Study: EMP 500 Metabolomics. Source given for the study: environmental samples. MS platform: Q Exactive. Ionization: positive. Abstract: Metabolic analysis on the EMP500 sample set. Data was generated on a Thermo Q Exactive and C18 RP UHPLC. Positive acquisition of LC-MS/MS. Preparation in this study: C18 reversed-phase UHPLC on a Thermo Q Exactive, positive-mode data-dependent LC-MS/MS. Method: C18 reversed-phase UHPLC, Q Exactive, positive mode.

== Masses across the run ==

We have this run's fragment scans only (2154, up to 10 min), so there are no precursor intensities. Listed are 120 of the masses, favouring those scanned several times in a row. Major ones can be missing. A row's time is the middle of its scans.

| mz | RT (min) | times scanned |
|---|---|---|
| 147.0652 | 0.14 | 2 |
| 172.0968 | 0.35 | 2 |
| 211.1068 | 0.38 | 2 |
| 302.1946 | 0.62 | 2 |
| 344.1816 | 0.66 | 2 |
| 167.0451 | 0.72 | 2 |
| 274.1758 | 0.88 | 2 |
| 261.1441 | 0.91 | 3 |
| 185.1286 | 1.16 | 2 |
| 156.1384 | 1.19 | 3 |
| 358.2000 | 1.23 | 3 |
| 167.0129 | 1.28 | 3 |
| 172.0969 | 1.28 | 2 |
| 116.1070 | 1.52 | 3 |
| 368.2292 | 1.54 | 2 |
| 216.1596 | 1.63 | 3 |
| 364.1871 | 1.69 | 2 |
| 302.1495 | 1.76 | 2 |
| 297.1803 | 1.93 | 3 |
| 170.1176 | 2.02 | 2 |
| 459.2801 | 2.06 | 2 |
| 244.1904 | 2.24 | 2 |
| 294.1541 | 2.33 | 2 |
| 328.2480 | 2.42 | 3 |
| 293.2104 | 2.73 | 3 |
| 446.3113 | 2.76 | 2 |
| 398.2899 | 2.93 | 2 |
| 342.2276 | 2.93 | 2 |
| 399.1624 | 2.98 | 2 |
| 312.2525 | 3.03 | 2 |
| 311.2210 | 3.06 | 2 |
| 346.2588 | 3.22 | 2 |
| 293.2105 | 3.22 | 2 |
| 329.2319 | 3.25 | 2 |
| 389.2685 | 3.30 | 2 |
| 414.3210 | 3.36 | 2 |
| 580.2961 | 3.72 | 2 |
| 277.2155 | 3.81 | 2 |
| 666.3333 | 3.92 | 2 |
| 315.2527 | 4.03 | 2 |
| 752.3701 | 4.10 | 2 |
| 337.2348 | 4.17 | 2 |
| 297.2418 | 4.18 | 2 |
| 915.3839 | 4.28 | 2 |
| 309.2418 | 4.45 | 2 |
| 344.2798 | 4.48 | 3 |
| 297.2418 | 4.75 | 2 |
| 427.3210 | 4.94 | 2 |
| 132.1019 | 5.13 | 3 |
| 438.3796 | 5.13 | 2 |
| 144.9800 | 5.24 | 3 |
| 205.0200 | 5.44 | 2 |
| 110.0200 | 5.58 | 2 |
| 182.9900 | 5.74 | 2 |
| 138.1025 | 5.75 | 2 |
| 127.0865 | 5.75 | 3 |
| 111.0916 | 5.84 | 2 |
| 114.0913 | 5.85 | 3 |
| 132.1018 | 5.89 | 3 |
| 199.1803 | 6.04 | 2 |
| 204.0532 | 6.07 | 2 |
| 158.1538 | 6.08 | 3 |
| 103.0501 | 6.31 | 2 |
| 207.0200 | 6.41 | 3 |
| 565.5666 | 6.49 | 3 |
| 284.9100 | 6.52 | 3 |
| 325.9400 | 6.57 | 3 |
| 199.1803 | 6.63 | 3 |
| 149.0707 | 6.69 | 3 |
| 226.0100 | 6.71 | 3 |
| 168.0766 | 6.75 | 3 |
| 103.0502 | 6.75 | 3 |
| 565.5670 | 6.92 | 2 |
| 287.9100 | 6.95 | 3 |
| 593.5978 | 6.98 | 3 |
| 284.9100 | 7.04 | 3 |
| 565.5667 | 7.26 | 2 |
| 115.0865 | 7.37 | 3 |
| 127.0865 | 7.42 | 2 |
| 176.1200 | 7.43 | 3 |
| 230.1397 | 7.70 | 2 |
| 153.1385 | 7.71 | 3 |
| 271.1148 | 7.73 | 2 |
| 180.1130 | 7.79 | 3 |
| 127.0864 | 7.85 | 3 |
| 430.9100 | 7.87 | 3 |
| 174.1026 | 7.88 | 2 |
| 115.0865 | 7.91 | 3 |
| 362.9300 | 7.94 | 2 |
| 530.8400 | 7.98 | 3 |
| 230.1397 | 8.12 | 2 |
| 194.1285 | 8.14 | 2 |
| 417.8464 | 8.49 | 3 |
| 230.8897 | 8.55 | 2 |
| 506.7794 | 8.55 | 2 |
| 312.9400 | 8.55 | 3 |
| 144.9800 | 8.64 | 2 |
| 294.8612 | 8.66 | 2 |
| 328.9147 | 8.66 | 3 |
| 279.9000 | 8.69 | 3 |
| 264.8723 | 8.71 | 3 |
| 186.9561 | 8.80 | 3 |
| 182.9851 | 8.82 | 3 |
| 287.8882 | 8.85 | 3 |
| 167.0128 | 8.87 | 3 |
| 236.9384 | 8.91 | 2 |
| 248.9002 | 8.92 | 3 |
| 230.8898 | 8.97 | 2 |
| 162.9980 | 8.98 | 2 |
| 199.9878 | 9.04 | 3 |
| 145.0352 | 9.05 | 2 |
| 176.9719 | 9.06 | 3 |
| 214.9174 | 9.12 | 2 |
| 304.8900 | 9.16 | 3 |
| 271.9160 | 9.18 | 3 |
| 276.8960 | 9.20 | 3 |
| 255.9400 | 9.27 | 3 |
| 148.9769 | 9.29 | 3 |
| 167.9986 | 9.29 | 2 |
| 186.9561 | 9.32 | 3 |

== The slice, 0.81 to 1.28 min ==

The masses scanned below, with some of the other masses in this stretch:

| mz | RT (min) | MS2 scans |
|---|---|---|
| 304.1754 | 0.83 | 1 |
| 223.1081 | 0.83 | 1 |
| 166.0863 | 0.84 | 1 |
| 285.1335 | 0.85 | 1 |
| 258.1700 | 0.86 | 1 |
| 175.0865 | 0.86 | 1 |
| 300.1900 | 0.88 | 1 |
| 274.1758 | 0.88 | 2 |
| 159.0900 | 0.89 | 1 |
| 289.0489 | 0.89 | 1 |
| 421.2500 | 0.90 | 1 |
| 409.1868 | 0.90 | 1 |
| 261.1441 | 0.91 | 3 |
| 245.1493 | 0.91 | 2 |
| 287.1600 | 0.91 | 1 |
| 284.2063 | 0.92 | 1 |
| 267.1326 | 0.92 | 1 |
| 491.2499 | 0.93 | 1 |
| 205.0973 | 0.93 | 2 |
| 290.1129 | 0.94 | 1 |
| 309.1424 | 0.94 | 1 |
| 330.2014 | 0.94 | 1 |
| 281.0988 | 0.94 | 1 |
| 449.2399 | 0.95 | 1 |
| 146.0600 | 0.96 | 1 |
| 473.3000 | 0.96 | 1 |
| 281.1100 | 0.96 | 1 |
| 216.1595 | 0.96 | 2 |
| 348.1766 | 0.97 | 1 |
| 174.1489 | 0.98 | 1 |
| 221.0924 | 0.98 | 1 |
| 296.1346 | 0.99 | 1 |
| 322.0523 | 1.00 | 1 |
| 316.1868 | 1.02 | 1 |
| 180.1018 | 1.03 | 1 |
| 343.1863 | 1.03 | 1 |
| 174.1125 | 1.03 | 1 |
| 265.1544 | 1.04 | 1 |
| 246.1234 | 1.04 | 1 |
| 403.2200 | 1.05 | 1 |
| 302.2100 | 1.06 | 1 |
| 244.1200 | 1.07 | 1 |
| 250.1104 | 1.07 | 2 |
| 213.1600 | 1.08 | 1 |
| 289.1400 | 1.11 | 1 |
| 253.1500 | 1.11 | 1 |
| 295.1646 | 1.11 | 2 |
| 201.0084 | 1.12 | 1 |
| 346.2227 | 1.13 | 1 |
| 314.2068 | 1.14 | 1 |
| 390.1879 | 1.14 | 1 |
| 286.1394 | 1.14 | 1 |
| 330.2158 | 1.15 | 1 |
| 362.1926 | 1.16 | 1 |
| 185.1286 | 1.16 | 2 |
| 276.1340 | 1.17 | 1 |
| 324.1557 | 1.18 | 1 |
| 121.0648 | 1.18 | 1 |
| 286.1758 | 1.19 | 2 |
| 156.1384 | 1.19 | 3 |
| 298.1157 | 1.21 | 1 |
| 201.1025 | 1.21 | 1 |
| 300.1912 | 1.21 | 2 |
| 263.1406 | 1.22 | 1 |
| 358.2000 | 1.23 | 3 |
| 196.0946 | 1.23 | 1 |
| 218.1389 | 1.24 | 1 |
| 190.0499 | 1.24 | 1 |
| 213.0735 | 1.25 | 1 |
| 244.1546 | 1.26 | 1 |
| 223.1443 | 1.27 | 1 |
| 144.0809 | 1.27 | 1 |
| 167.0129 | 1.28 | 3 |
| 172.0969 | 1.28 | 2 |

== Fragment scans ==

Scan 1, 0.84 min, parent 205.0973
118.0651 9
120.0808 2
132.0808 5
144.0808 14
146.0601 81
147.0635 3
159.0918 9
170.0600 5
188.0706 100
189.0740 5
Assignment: Tryptophan, C11H12N2O2, [M+H]+, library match (level 2). SMILES NC(Cc1c[nH]c2ccccc12)C(=O)O Ambiguous: O=C(O)CNCc1c[nH]c2ccccc12 fits too.
Assigned peaks: 118.0651: C8H8N+ (loss of C3H5NO2); 132.0808: C9H10N+ (loss of C2H3NO2); 144.0808: C10H10N+ (loss of CH3NO2); 146.0601: C9H8NO+ (loss of C2H5NO); 159.0918: C10H11N2+ (loss of CH2O2); 170.0600: C11H8NO+ (loss of H2O + NH3); 188.0706: C11H10NO2+ (loss of NH3)

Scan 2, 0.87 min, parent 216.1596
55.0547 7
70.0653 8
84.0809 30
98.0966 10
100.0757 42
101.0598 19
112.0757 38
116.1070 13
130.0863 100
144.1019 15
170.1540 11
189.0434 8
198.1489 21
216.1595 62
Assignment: Likely formula C11H21NO3 ([M+H]+, ion C11H22NO3+). (p = 0.81).
Assigned peaks: 55.0547: C4H7+; 70.0653: C4H8N+; 84.0809: C5H10N+; 98.0966: C6H12N+; 100.0757: C5H10NO+; 101.0598: C5H9O2+; 112.0757: C6H10NO+; 116.1070: C6H14NO+; 130.0863: C6H12NO2+ (loss of C5H10O); 144.1019: C7H14NO2+ (loss of C4H8O); 170.1540: C10H20NO+ (loss of CH2O2); 198.1489: C11H20NO2+ (loss of H2O); 216.1595: C11H22NO3+ precursor

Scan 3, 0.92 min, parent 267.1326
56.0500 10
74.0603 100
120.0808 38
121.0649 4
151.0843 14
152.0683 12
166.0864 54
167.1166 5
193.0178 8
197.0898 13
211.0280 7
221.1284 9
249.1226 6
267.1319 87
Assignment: [M+H]+ of C13H18N2O4. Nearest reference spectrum H-Thr-Phe-OH, CC(O)C(N)C(=O)NC(Cc1ccccc1)C(=O)O; the fit is partial, so an isomer is as likely.
Assigned peaks: 56.0500: C3H6N+; 74.0603: C3H8NO+; 120.0808: C8H10N+; 166.0864: C9H12NO2+; 221.1284: C12H17N2O2+ (loss of CH2O2); 249.1226: C13H17N2O3+ (loss of H2O); 267.1319: C13H19N2O4+ precursor

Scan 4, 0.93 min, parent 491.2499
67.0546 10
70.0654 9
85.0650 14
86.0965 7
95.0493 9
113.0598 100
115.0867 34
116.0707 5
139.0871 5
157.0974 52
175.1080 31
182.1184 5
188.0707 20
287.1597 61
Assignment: Low-mass fragments fit 157.0974 C7H13N2O2+, 139.0871 C7H11N2O+, 116.0707 C5H10NO2+, 115.0867 C5H11N2O+, 113.0598 C6H9O2+, 95.0493 C6H7O+, 86.0965 C5H12N+, 85.0650 C5H9O+, 70.0654 C4H8N+, 67.0546 C5H7+. Tentative formulas, best first: C24H35N4O7+ 0.11. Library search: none.

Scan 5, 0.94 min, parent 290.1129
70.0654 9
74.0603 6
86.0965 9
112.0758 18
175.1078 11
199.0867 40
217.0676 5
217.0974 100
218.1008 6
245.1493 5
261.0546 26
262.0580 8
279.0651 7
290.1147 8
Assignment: Tentative composition C14H16N3O4+. (p = 0.87).
Assigned peaks: 70.0654: C4H8N+; 74.0603: C3H8NO+; 112.0758: C6H10NO+; 199.0867: C12H11N2O+ (loss of C2H5NO3); 217.0974: C12H13N2O2+ (loss of C2H3NO2); 290.1147: C14H16N3O4+ precursor

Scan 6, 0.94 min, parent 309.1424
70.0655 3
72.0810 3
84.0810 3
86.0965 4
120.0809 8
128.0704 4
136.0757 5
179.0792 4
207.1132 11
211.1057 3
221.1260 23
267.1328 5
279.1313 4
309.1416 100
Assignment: Tentative composition C13H22N2NaO5+. (p = 0.74).
Assigned peaks: 70.0655: C4H8N+; 72.0810: C4H10N+; 84.0810: C5H10N+; 86.0965: C5H12N+; 120.0809: C8H10N+; 128.0704: C6H10NO2+; 136.0757: C8H10NO+; 179.0792: C7H12N2NaO2+; 207.1132: C11H15N2O2+; 211.1057: C8H16N2NaO3+ (loss of C5H6O2); 221.1260: C10H18N2NaO2+ (loss of C3H4O3); 267.1328: C11H20N2NaO4+ (loss of C2H2O); 279.1313: C12H20N2NaO4+ (loss of CH2O); 309.1416: C13H22N2NaO5+ precursor

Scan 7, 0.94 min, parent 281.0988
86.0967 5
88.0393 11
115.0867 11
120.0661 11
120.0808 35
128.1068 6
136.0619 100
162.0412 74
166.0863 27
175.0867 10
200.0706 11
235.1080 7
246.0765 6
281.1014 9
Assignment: Likely formula C10H12N6O4 ([M+H]+, ion C10H13N6O4+). (p = 0.98).
Assigned peaks: 88.0393: C3H6NO2+; 120.0661: C4H10NO3+; 136.0619: C5H6N5+; 162.0412: C6H4N5O+; 281.1014: C10H13N6O4+ precursor
Ranked candidates for C10H12N6O4 [M+H]+: 3-hydroxy-2-(7H-purin-6-ylcarbamoylamino)butanoic acid, CC(O)C(NC(=O)Nc1ncnc2nc[nH]c12)C(=O)O 0.47; something else 0.53

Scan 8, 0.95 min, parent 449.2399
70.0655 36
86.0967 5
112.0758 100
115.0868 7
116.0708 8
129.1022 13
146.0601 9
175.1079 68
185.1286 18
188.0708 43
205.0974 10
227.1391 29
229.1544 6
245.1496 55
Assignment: Low-mass fragments fit 116.0708 C5H10NO2+, 115.0868 C5H11N2O+, 112.0758 C6H10NO+, 86.0967 C5H12N+, 70.0655 C4H8N+. Possible markers: 70.0655 (proline immonium). Tentative formulas, best first: C22H33N4O6+ 0.11. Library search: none.

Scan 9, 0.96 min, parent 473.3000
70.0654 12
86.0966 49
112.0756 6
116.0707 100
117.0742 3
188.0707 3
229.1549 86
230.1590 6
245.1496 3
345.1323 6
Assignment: Tentative formulas, best first: C27H41N2O5+ 0.52. If C27H41N2O5+: assigned product ions: 229.1549 C11H21N2O3+, 116.0707 C5H10NO2+, 112.0756 C6H10NO+, 86.0966 C5H12N+, 70.0654 C4H8N+. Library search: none.

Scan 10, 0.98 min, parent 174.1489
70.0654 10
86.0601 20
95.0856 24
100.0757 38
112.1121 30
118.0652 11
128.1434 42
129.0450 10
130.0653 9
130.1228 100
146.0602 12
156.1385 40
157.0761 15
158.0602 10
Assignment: Likely formula C9H19NO2 ([M+H]+, ion C9H20NO2+). (p = 0.81).
Assigned peaks: 70.0654: C4H8N+; 86.0601: C4H8NO+ (loss of C5H12O); 95.0856: C7H11+; 100.0757: C5H10NO+ (loss of C4H10O); 112.1121: C7H14N+ (loss of C2H6O2); 128.1434: C8H18N+ (loss of CH2O2); 130.1228: C7H16NO+ (loss of C2H4O); 156.1385: C9H18NO+ (loss of H2O)

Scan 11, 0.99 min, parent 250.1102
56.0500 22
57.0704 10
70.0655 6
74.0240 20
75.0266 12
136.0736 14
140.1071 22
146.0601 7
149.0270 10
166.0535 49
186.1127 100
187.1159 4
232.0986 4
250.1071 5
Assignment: Likely formula C10H19NO4S ([M+H]+, ion C10H20NO4S+). (p = 0.98).
Assigned peaks: 56.0500: C3H6N+; 57.0704: C4H9+; 70.0655: C4H8N+; 74.0240: C2H4NO2+; 75.0266: C3H7S+; 140.1071: C8H14NO+; 146.0601: C9H8NO+; 149.0270: C5H9O3S+; 166.0535: C5H12NO3S+ (loss of C5H8O); 186.1127: C9H16NO3+ (loss of CH4OS)
Ranked candidates for C10H19NO4S [M+H]+: CCCCC(=O)NC(CCS(C)=O)C(=O)O (in silico) 0.12; something else 0.88

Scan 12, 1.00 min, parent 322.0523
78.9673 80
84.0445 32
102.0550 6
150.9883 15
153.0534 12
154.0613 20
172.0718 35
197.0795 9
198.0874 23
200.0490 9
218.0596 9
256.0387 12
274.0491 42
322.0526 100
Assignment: Neutral losses: CH4S to 274.0491. Tentative formulas, best first: C10H16N3O5S2+ 0.50. Top candidate: [M+H]+ of C10H15N3O5S2. If C10H16N3O5S2+: peaks explained: 274.0491 C9H12N3O5S+, 256.0387 C9H10N3O4S+, 218.0596 C7H12N3O3S+, 200.0490 C7H10N3O2S+, 198.0874 C8H12N3O3+, 172.0718 C6H10N3O3+, 154.0613 C6H8N3O2+, 150.9883 C4H7O2S2+, 102.0550 C4H8NO2+, 84.0445 C4H6NO+, 78.9673 CH3S2+. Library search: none.

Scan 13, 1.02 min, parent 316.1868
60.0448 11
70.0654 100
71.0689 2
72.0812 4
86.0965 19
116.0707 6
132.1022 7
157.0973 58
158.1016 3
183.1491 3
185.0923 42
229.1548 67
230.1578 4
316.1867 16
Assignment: Tentatively Ser-Pro-Ile, CCC(C)C(NC(=O)C1CCCN1C(=O)C(N)CO)C(=O)O or a related isomer (C14H25N3O5, [M+H]+). (p = 0.56).
Assigned peaks: 60.0448: C2H6NO+; 70.0654: C4H8N+; 72.0812: C4H10N+; 86.0965: C5H12N+; 116.0707: C5H10NO2+; 132.1022: C6H14NO2+; 157.0973: C7H13N2O2+; 185.0923: C8H13N2O3+; 229.1548: C11H21N2O3+ (loss of C3H5NO2); 316.1867: C14H26N3O5+ precursor

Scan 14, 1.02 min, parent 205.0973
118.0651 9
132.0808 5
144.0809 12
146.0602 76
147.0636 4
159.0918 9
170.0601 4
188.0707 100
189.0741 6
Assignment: Neutral formula C11H12N2O2 ([M+H]+); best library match Tryptophan, SMILES NC(Cc1c[nH]c2ccccc12)C(=O)O. Alternative with the same formula: O=C(O)CNCc1c[nH]c2ccccc12.
Assigned peaks: 118.0651: C8H8N+ (loss of C3H5NO2); 132.0808: C9H10N+ (loss of C2H3NO2); 144.0809: C10H10N+ (loss of CH3NO2); 146.0602: C9H8NO+ (loss of C2H5NO); 159.0918: C10H11N2+ (loss of CH2O2); 170.0601: C11H8NO+ (loss of H2O + NH3); 188.0707: C11H10NO2+ (loss of NH3)

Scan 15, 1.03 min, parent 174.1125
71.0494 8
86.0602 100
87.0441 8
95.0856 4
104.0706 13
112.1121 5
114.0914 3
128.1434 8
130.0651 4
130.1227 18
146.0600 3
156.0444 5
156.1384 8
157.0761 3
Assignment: Likely formula C8H15NO3 ([M+H]+, ion C8H16NO3+). (p = 0.92). Likely class: Carboxylic acids and derivatives.
Assigned peaks: 71.0494: C4H7O+; 86.0602: C4H8NO+ (loss of C4H8O2); 87.0441: C4H7O2+ (loss of C4H9NO); 95.0856: C7H11+ (loss of CH5NO3); 104.0706: C4H10NO2+ (loss of C4H6O); 112.1121: C7H14N+ (loss of CH2O3); 130.1227: C7H16NO+ (loss of CO2)

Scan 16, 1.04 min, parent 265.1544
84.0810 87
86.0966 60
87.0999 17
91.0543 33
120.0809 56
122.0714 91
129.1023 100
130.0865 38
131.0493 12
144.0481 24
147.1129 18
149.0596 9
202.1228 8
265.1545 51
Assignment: Likely formula C14H20N2O3 ([M+H]+, ion C14H21N2O3+). (p = 0.95). Likely class: Carboxylic acids and derivatives.
Assigned peaks: 84.0810: C5H10N+; 86.0966: C5H12N+; 91.0543: C7H7+; 120.0809: C8H10N+; 129.1023: C6H13N2O+; 130.0865: C6H12NO2+; 131.0493: C9H7O+; 147.1129: C6H15N2O2+; 149.0596: C9H9O2+; 202.1228: C13H16NO+ (loss of CH5NO2); 265.1545: C14H21N2O3+ precursor

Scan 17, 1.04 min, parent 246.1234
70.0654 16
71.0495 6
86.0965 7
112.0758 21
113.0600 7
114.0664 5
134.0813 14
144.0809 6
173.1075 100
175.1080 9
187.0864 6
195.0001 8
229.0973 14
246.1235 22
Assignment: Likely formula C13H15N3O2 ([M+H]+, ion C13H16N3O2+). (p = 0.82).
Assigned peaks: 70.0654: C4H8N+; 71.0495: C4H7O+; 86.0965: C5H12N+; 112.0758: C6H10NO+; 113.0600: C6H9O2+; 114.0664: C4H8N3O+; 144.0809: C10H10N+; 173.1075: C11H13N2+ (loss of C2H3NO2); 187.0864: C11H11N2O+ (loss of C2H5NO); 229.0973: C13H13N2O2+ (loss of NH3); 246.1235: C13H16N3O2+ precursor
Ranked candidates for C13H15N3O2 [M+H]+: NCC1NC(C(=O)O)Cc2c1[nH]c1ccccc21 (in silico) 0.13; NC(C(=O)O)C1NCCc2c1[nH]c1ccccc21 (in silico) 0.05; something else 0.82

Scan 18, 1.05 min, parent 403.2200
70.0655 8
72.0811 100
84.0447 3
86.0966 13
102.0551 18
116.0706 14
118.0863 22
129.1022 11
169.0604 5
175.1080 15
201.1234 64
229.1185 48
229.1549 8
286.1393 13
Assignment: Likely formula C17H30N4O7 ([M+H]+, ion C17H31N4O7+). (p = 0.95). Likely class: Polypeptides.
Assigned peaks: 70.0655: C4H8N+; 72.0811: C4H10N+; 86.0966: C5H12N+; 102.0551: C4H8NO2+; 116.0706: C5H10NO2+; 118.0863: C5H12NO2+; 129.1022: C6H13N2O+; 169.0604: C7H9N2O3+; 175.1080: C7H15N2O3+; 201.1234: C9H17N2O3+; 229.1185: C10H17N2O4+; 229.1549: C11H21N2O3+; 286.1393: C12H20N3O5+

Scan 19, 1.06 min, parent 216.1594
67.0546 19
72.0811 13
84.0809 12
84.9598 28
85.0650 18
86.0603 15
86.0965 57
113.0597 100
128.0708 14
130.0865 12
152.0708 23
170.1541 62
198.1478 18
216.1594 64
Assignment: Likely formula C11H21NO3 ([M+H]+, ion C11H22NO3+). (p = 0.95).
Assigned peaks: 67.0546: C5H7+; 72.0811: C4H10N+; 84.0809: C5H10N+; 85.0650: C5H9O+; 86.0603: C4H8NO+; 86.0965: C5H12N+; 113.0597: C6H9O2+; 128.0708: C6H10NO2+ (loss of C5H12O); 130.0865: C6H12NO2+ (loss of C5H10O); 170.1541: C10H20NO+ (loss of CH2O2); 216.1594: C11H22NO3+ precursor

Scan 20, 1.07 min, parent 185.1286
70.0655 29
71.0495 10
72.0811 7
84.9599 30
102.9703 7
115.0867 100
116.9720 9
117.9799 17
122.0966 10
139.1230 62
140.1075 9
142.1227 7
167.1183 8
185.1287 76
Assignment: Likely formula C9H16N2O2 ([M+H]+, ion C9H17N2O2+). (p = 0.80).
Assigned peaks: 70.0655: C4H8N+; 71.0495: C4H7O+; 72.0811: C4H10N+; 115.0867: C5H11N2O+ (loss of C4H6O); 122.0966: C8H12N+ (loss of CH5NO2); 139.1230: C8H15N2+ (loss of CH2O2); 140.1075: C8H14NO+ (loss of CH3NO); 142.1227: C8H16NO+ (loss of HNCO); 167.1183: C9H15N2O+ (loss of H2O); 185.1287: C9H17N2O2+ precursor
Ranked candidates for C9H16N2O2 [M+H]+: N-(2-oxopiperidin-3-yl)butanamide, CCCC(=O)NC1CCCNC1=O 0.17; something else 0.83

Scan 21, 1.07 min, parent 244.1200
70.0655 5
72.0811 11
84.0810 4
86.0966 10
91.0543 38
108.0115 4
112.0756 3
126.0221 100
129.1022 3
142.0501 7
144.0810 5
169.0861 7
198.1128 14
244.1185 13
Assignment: Low-mass fragments fit 142.0501 C6H8NO3+, 91.0543 C7H7+, 86.0966 C5H12N+, 72.0811 C4H10N+. Possible markers: 91.0543 (benzyl or tropylium). No formula scored well. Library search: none.

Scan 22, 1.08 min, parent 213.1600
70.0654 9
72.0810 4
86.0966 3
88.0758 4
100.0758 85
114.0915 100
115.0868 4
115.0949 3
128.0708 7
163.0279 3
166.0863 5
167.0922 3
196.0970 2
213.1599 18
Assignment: The ion is C11H21N2O2+. (p = 0.99).
Assigned peaks: 70.0654: C4H8N+; 100.0758: C5H10NO+; 114.0915: C6H12NO+ (loss of C5H9NO); 115.0868: C5H11N2O+ (loss of C6H10O); 128.0708: C6H10NO2+ (loss of C5H11N); 213.1599: C11H21N2O2+ precursor

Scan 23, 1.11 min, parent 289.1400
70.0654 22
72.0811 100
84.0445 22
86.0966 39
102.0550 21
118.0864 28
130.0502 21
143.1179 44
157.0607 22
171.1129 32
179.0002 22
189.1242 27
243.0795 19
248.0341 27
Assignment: Likely formula C12H20N2O6 ([M+H]+, ion C12H21N2O6+). This scan alone may not settle the call. (p = 0.75).
Assigned peaks: 70.0654: C4H8N+; 72.0811: C4H10N+; 84.0445: C4H6NO+; 86.0966: C5H12N+; 102.0550: C4H8NO2+; 118.0864: C5H12NO2+; 130.0502: C5H8NO3+; 143.1179: C7H15N2O+; 157.0607: C6H9N2O3+; 171.1129: C8H15N2O2+; 189.1242: C8H17N2O3+
Ranked candidates for C12H20N2O6 [M+H]+: CC(=O)NC(CCC(=O)NC(C(=O)O)C(C)C)C(=O)O (in silico) 0.16; something else 0.84

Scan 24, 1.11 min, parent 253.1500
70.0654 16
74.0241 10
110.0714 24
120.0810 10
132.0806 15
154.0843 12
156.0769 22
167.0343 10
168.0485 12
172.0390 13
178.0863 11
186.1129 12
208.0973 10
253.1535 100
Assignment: Low-mass fragments fit 120.0810 C8H10N+, 74.0241 C2H4NO2+, 70.0654 C4H8N+. Possible markers: 120.0810 (phenylalanine immonium), 70.0654 (proline immonium). No formula scored well. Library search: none.

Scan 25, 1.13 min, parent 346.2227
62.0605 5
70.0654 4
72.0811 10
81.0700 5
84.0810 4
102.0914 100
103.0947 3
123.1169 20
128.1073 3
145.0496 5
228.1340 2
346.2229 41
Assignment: Likely formula C17H31NO6 ([M+H]+, ion C17H32NO6+). (p = 0.98).
Assigned peaks: 62.0605: C2H8NO+; 70.0654: C4H8N+; 72.0811: C4H10N+; 81.0700: C6H9+; 102.0914: C5H12NO+; 123.1169: C9H15+; 145.0496: C6H9O4+; 346.2229: C17H32NO6+ precursor
Ranked candidates for C17H31NO6 [M+H]+: CC1(C)CC(OC(=O)CCC(=O)OCCO)CC(C)(C)N1CCO (in silico) 0.16; CC1(C)CC(OCCOC(=O)CCC(=O)O)CC(C)(C)N1CCO (in silico) 0.05; something else 0.79

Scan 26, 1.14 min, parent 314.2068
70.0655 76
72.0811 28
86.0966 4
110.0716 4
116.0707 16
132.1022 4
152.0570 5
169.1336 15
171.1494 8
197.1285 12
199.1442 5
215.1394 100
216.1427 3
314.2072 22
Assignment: Likely formula C15H27N3O4 ([M+H]+, ion C15H28N3O4+). (p = 0.98).
Assigned peaks: 70.0655: C4H8N+; 72.0811: C4H10N+; 86.0966: C5H12N+; 116.0707: C5H10NO2+; 132.1022: C6H14NO2+; 169.1336: C9H17N2O+; 171.1494: C9H19N2O+; 197.1285: C10H17N2O2+; 199.1442: C10H19N2O2+; 215.1394: C10H19N2O3+ (loss of C5H9NO); 314.2072: C15H28N3O4+ precursor
Ranked candidates for C15H27N3O4 [M+H]+: Val-Pro-Val, CC(C)C(N)C(=O)N1CCCC1C(=O)NC(C(=O)O)C(C)C 0.22; Pro-Val-Val, CC(C)C(NC(=O)C(NC(=O)C1CCCN1)C(C)C)C(=O)O 0.08; Val-Val-Pro, CC(C)C(N)C(=O)NC(C(=O)N1CCCC1C(=O)O)C(C)C 0.06; something else 0.64

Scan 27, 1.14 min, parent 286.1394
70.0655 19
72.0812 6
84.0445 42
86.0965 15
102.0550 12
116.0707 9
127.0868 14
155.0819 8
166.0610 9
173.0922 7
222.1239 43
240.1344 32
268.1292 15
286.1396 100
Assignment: Likely formula C12H19N3O5 ([M+H]+, ion C12H20N3O5+). (p = 0.82).
Assigned peaks: 70.0655: C4H8N+; 72.0812: C4H10N+; 84.0445: C4H6NO+; 86.0965: C5H12N+; 102.0550: C4H8NO2+; 116.0707: C5H10NO2+; 127.0868: C6H11N2O+; 155.0819: C7H11N2O2+; 166.0610: C7H8N3O2+; 173.0922: C7H13N2O3+; 222.1239: C11H16N3O2+ (loss of CH2O2 + H2O); 240.1344: C11H18N3O3+ (loss of CH2O2); 268.1292: C12H18N3O4+ (loss of H2O); 286.1396: C12H20N3O5+ precursor
Ranked candidates for C12H19N3O5 [M+H]+: Glycyl-prolyl-hydroxyproline, NCC(=O)N1CCCC1C(=O)N1CC(O)CC1C(=O)O 0.24; something else 0.76

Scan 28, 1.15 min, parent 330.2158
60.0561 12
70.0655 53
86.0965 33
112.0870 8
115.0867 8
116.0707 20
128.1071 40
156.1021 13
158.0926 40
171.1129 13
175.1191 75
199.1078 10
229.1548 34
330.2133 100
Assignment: Likely formula C14H27N5O4 ([M+H]+, ion C14H28N5O4+). (p = 0.97).
Assigned peaks: 70.0655: C4H8N+; 86.0965: C5H12N+; 112.0870: C5H10N3+; 115.0867: C5H11N2O+; 116.0707: C5H10NO2+; 128.1071: C7H14NO+; 156.1021: C8H14NO2+; 158.0926: C6H12N3O2+; 171.1129: C8H15N2O2+; 175.1191: C6H15N4O2+; 199.1078: C9H15N2O3+; 229.1548: C11H21N2O3+; 330.2133: C14H28N5O4+ precursor

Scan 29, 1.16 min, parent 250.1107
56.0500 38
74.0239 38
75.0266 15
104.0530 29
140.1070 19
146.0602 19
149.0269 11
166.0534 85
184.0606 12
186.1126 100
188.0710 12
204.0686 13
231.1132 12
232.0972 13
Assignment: Likely formula C10H19NO4S ([M+H]+, ion C10H20NO4S+). (p = 0.97).
Assigned peaks: 56.0500: C3H6N+; 74.0239: C2H4NO2+; 104.0530: C4H10NS+; 140.1070: C8H14NO+; 146.0602: C9H8NO+; 149.0269: C5H9O3S+; 166.0534: C5H12NO3S+ (loss of C5H8O); 186.1126: C9H16NO3+ (loss of CH4OS); 204.0686: C8H14NO3S+ (loss of C2H6O)
Ranked candidates for C10H19NO4S [M+H]+: CCCCC(=O)NC(CCS(C)=O)C(=O)O (in silico) 0.12; CCC(O)CC(=O)NC(CCSC)C(=O)O (in silico) 0.09; something else 0.79

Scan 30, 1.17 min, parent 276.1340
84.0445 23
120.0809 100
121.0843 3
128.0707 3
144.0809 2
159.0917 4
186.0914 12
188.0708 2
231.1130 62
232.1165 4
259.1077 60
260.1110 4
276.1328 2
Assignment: The ion is C14H18N3O3+. (p = 1.00).
Assigned peaks: 84.0445: C4H6NO+; 120.0809: C8H10N+; 186.0914: C12H12NO+ (loss of C2H6N2O2); 231.1130: C13H15N2O2+ (loss of CH3NO); 259.1077: C14H15N2O3+ (loss of NH3); 276.1328: C14H18N3O3+ precursor

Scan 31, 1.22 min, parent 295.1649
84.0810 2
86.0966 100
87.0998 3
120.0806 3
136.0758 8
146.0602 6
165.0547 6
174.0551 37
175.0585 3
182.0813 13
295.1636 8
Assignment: Tentatively H-Leu-Tyr-OH, CC(C)CC(N)C(=O)NC(Cc1ccc(O)cc1)C(=O)O or a related isomer (C15H22N2O4, [M+H]+). (p = 0.62).
Assigned peaks: 86.0966: C5H12N+; 136.0758: C8H10NO+; 146.0602: C9H8NO+; 165.0547: C9H9O3+; 182.0813: C9H12NO3+; 295.1636: C15H23N2O4+ precursor

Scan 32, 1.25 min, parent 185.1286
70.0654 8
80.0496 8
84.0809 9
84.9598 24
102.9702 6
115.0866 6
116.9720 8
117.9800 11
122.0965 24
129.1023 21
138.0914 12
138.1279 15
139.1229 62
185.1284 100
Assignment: The ion is C9H17N2O2+. (p = 0.97).
Assigned peaks: 70.0654: C4H8N+; 80.0496: C5H6N+; 84.0809: C5H10N+; 115.0866: C5H11N2O+ (loss of C4H6O); 122.0965: C8H12N+ (loss of CH5NO2); 129.1023: C6H13N2O+ (loss of C3H4O); 138.0914: C8H12NO+ (loss of CH5NO); 139.1229: C8H15N2+ (loss of CH2O2); 185.1284: C9H17N2O2+ precursor

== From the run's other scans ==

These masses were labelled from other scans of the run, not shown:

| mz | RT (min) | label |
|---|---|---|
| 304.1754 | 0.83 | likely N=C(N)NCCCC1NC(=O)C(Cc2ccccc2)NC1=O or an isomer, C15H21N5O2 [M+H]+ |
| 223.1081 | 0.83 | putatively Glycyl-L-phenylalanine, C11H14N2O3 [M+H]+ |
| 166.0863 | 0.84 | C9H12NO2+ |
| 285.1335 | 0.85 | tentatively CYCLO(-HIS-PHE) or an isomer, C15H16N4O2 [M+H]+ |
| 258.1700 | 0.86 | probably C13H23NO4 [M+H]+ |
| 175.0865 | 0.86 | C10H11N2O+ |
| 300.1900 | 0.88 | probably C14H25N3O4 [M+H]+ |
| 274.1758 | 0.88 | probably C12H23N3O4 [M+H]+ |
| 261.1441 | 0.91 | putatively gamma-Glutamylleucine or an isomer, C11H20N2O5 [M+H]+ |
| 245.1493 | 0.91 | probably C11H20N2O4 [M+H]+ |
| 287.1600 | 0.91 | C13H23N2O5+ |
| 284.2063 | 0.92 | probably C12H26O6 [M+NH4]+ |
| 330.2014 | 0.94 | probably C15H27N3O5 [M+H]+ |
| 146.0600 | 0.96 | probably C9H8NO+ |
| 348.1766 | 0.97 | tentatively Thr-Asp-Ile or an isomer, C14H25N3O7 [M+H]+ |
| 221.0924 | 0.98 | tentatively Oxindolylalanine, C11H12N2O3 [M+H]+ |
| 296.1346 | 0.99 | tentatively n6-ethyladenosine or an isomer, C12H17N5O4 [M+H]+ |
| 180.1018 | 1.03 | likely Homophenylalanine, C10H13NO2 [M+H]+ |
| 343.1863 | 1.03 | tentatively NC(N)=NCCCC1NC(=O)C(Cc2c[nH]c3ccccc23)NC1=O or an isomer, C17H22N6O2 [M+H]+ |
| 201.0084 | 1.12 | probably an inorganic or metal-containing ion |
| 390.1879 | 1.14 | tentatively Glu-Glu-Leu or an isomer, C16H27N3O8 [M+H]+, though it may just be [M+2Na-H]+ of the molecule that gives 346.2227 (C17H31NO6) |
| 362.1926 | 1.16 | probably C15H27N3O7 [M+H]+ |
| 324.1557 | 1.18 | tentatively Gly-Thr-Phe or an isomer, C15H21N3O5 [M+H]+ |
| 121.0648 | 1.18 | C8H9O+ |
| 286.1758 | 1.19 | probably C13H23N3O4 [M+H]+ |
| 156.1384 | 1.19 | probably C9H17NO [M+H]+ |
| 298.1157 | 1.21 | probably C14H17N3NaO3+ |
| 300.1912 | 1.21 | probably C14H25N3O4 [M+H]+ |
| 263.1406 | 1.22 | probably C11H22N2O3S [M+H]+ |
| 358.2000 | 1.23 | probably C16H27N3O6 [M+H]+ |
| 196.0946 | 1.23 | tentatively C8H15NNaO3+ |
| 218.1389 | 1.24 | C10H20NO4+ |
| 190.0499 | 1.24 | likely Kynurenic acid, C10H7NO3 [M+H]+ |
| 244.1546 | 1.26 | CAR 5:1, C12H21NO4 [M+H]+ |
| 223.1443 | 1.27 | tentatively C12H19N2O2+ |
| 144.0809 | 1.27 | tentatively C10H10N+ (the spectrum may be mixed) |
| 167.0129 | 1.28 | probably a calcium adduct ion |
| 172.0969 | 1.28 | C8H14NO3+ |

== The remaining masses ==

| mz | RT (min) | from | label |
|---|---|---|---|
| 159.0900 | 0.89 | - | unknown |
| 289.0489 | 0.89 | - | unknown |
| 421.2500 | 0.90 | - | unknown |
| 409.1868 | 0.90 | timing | probably [2M+H]+ of the molecule that gives 205.0973 (putatively Tryptophan or an isomer) |
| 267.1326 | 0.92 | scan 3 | tentatively H-Thr-Phe-OH or an isomer, C13H18N2O4 [M+H]+ |
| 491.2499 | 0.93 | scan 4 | unknown |
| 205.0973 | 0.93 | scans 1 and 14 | putatively Tryptophan or an isomer, C11H12N2O2 [M+H]+ |
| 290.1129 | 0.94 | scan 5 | tentatively C14H16N3O4+ |
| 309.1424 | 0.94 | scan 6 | tentatively C13H22N2NaO5+ |
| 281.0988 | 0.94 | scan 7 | probably C10H12N6O4 [M+H]+ |
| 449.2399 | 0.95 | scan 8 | unknown |
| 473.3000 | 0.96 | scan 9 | unknown |
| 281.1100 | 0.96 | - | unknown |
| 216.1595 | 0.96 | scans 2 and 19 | probably C11H21NO3 [M+H]+ |
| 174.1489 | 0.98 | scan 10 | probably C9H19NO2 [M+H]+ |
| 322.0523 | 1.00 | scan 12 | unknown |
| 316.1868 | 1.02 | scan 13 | tentatively Ser-Pro-Ile or an isomer, C14H25N3O5 [M+H]+ |
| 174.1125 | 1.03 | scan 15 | probably C8H15NO3 [M+H]+ |
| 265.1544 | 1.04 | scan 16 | probably C14H20N2O3 [M+H]+ |
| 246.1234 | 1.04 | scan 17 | probably C13H15N3O2 [M+H]+ |
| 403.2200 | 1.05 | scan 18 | probably C17H30N4O7 [M+H]+ |
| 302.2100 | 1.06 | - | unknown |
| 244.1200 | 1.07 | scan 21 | unknown |
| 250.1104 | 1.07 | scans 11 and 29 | probably C10H19NO4S [M+H]+ |
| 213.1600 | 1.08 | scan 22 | C11H21N2O2+ |
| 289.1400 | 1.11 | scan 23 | probably C12H20N2O6 [M+H]+ |
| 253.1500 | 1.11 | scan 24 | unknown |
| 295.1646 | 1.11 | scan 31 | tentatively H-Leu-Tyr-OH or an isomer, C15H22N2O4 [M+H]+ |
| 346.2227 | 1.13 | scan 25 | probably C17H31NO6 [M+H]+ |
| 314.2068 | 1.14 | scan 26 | probably C15H27N3O4 [M+H]+ |
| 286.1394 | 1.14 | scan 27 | probably C12H19N3O5 [M+H]+ |
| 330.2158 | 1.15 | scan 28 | probably C14H27N5O4 [M+H]+ |
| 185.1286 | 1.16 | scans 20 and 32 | probably C9H16N2O2 [M+H]+ |
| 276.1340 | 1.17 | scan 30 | C14H18N3O3+ |
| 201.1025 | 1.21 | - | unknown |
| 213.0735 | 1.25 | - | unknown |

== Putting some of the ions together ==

- At 0.93 min, 2 masses probably come from one molecule, putatively Tryptophan or an isomer (C11H12N2O2): 205.0973 [M+H]+ and 409.1868 [2M+H]+.